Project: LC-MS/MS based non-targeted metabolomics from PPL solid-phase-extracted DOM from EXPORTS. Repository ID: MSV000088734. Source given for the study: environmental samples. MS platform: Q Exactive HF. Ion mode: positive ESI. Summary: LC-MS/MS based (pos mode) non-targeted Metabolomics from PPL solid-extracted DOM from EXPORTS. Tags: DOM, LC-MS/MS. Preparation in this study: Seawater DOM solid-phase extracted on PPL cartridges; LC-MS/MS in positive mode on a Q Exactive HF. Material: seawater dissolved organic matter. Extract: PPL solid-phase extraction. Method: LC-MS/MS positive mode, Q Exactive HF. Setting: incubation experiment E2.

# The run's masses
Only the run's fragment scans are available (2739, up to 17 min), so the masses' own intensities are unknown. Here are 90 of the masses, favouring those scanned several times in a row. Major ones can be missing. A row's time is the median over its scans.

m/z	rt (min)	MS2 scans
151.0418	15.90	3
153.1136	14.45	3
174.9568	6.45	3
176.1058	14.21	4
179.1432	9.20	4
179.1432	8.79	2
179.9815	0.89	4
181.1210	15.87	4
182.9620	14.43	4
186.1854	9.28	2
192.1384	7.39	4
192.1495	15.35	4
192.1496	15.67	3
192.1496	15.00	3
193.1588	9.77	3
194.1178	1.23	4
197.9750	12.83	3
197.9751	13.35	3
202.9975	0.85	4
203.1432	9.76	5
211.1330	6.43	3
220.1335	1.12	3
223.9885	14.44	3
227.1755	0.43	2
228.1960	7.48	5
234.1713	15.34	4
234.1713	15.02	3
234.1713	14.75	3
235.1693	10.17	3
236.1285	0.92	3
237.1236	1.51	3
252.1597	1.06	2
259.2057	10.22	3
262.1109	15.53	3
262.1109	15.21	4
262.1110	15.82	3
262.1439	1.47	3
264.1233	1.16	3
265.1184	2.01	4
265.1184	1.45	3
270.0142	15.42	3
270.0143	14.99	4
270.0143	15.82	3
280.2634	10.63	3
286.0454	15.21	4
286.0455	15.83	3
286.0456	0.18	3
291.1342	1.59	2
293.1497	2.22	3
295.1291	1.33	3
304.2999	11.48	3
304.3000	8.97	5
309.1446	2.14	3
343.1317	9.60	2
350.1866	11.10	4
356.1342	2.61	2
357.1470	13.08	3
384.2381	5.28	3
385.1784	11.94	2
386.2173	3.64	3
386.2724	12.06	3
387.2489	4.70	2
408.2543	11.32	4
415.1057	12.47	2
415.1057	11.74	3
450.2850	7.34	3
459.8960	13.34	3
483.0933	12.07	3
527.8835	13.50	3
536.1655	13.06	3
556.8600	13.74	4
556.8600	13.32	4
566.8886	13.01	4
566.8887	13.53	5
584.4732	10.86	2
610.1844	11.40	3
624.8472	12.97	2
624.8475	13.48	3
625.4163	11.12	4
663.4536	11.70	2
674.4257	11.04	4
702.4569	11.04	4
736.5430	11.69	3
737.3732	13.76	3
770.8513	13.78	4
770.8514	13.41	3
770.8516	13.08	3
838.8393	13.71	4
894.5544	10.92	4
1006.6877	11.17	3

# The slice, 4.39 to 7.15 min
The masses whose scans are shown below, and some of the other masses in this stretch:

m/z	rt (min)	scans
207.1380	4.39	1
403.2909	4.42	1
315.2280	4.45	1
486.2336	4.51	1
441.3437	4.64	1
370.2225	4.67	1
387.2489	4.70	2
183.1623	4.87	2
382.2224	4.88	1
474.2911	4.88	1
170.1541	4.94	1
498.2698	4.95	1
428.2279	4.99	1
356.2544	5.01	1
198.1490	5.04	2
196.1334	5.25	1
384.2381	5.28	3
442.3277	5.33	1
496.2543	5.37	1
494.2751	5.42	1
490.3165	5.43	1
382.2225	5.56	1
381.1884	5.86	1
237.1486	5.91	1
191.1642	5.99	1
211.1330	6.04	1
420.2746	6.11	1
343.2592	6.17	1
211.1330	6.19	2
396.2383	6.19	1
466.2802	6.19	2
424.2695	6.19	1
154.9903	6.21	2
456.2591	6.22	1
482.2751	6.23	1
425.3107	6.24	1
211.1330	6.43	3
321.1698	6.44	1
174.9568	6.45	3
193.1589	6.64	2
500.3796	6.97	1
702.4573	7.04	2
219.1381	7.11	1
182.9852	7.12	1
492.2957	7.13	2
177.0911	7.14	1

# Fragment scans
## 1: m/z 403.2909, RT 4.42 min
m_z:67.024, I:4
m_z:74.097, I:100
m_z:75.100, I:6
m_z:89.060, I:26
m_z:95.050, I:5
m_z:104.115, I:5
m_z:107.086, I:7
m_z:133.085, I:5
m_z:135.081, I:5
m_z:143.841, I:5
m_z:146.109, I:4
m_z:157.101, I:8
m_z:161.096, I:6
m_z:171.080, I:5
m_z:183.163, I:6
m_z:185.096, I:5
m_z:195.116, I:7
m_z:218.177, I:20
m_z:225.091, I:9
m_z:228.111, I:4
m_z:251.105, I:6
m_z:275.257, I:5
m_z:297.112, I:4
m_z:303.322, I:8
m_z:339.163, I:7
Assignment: Fragments with one fitting formula: 107.086 C8H11+, 89.060 C4H9O2+, 74.097 C4H12N+. Often a marker: 89.060 (polyethylene glycol unit); isomers are possible.

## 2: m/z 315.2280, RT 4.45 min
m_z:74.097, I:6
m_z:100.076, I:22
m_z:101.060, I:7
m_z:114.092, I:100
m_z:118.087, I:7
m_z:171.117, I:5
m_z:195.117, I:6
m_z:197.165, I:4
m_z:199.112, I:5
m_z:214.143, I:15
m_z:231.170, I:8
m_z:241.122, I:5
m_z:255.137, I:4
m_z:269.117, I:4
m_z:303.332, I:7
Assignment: Peaks explained: 114.092 C6H12NO+, 100.076 C5H10NO+. C16H31N2O4+; most likely C16H30N2O4 as [M+H]+. No structure assigned.

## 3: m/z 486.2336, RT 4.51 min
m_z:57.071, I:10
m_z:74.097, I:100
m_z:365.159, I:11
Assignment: Fragments with one fitting formula: 74.097 C4H12N+, 57.071 C4H9+.

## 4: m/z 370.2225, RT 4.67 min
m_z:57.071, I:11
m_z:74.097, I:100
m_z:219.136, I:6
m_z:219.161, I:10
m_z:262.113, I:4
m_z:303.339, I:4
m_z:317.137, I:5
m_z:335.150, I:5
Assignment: Composition C19H32NO6+; not identified further. This ion alone may not settle the call.

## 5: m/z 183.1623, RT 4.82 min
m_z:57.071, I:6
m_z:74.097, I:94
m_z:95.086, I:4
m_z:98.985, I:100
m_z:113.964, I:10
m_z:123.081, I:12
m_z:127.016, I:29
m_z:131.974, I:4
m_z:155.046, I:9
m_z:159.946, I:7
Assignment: Fragments with one fitting formula: 74.097 C4H12N+.

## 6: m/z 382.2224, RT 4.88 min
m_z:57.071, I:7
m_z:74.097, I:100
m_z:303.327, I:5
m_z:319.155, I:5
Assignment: Candidate ion formulas, none certain: C20H32NO6+ 0.69. If C20H32NO6+: assigned product ions: 319.155 C18H23O5+, 57.071 C4H9+.

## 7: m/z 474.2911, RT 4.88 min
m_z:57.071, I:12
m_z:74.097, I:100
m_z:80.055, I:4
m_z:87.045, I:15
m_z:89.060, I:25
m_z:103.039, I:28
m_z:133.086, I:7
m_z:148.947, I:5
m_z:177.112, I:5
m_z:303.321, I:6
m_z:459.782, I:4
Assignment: Fragment formulas: 177.112 C8H17O4+, 133.086 C6H13O3+, 103.039 C4H7O3+, 89.060 C4H9O2+, 87.045 C4H7O2+, 57.071 C4H9+. Tentative composition C20H44NO11+.

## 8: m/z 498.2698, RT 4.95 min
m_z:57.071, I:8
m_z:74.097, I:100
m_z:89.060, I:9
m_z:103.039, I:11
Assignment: Candidate ion formulas, none certain: C25H40NO9+ 0.76. If C25H40NO9+: assigned ions: 103.039 C4H7O3+, 89.060 C4H9O2+, 57.071 C4H9+.

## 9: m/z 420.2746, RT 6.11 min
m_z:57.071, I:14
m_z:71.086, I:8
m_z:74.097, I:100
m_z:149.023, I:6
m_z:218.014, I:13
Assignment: Candidate ion formulas, none certain: C24H38NO5+ 0.70. If C24H38NO5+: fragments: 74.097 C4H12N+, 57.071 C4H9+.

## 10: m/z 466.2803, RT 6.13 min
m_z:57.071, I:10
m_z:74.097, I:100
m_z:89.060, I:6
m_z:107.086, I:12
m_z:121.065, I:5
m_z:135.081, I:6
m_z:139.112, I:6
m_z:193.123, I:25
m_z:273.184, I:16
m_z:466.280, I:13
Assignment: Fragments with one fitting formula: 135.081 C9H11O+, 107.086 C8H11+, 89.060 C4H9O2+, 74.097 C4H12N+.

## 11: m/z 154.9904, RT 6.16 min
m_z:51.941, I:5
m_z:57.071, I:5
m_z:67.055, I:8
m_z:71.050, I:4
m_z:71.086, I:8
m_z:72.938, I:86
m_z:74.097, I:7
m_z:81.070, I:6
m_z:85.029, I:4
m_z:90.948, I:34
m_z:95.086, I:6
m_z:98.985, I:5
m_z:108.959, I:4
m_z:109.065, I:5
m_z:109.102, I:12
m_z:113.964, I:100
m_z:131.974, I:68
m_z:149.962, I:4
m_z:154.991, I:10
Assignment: Reads as inorganic or metal-containing ion.

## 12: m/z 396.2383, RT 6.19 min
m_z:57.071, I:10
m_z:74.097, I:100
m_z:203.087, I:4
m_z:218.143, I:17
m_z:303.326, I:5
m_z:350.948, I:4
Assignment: Tentative composition C21H34NO6+. This scan alone may not settle the call.

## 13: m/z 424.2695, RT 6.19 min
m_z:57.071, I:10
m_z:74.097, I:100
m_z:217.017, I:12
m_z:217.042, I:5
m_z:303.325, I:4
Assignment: Fragments with one fitting formula: 74.097 C4H12N+, 57.071 C4H9+.

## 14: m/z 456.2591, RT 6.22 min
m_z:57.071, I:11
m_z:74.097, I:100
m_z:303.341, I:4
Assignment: Fragments with one fitting formula: 74.097 C4H12N+. Candidate ion formulas, none certain: C23H38NO8+ 0.45.

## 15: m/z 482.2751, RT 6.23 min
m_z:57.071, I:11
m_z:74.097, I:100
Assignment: Fragments with one fitting formula: 74.097 C4H12N+. Candidate ion formulas, none certain: C25H40NO8+ 0.31.

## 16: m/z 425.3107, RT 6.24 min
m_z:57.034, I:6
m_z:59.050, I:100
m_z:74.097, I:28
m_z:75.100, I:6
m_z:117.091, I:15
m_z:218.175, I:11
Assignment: Fragment formulas: 117.091 C6H13O2+, 59.050 C3H7O+, 57.034 C3H5O+. [M+H]+ of C21H44O8; a weak lead is CC(O)COCC(C)OCC(C)OCC(C)OCC(C)OCC(C)OCC(C)O or something close to it. Likely class: Organooxygen compounds.

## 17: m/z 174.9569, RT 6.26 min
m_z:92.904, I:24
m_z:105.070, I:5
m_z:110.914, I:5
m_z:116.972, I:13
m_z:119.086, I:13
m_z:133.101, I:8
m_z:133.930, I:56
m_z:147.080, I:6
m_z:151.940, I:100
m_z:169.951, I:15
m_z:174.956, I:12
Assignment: Reads as inorganic or metal-containing ion.

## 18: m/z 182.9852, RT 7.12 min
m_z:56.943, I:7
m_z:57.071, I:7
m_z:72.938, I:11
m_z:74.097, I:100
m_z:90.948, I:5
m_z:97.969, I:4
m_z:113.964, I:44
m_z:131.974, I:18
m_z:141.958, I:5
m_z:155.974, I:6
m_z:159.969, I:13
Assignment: Reads as inorganic or metal-containing ion.

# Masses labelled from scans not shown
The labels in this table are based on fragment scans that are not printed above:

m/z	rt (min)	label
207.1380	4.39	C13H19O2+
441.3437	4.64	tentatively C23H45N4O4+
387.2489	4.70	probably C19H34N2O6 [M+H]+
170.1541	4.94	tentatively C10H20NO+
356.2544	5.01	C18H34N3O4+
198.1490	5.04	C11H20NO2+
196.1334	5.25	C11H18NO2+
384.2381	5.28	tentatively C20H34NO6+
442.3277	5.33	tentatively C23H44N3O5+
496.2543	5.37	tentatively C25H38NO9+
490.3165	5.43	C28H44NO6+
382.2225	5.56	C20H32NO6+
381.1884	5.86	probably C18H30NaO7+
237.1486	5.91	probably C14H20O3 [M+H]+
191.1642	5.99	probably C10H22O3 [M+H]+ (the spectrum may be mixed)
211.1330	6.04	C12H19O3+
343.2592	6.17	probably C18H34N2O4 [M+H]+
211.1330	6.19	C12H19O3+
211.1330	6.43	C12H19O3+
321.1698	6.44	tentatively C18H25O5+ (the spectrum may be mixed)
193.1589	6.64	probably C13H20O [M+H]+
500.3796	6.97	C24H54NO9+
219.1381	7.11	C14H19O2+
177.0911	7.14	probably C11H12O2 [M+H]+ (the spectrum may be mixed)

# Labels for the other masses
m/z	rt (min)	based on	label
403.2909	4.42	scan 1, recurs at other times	not assigned (perhaps background, or a peak's tail)
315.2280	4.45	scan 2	probably C16H30N2O4 [M+H]+
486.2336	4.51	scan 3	not assigned
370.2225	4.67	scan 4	probably C19H32NO6+
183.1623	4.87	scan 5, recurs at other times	not assigned (perhaps background, or a peak's tail)
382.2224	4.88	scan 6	not assigned
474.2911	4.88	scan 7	tentatively C20H44NO11+
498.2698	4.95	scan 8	not assigned
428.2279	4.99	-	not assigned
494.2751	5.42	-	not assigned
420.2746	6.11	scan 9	not assigned
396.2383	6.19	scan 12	tentatively C21H34NO6+
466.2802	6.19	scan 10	not assigned
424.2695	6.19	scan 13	not assigned
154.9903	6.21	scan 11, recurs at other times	probably an inorganic or metal-containing ion (perhaps background, or a peak's tail)
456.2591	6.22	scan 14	not assigned
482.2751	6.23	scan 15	not assigned
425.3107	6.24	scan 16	tentatively CC(O)COCC(C)OCC(C)OCC(C)OCC(C)OCC(C)OCC(C)O or an isomer, C21H44O8 [M+H]+, usually a lab contaminant
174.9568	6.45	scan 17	probably an inorganic or metal-containing ion
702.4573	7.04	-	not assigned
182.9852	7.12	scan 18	probably an inorganic or metal-containing ion
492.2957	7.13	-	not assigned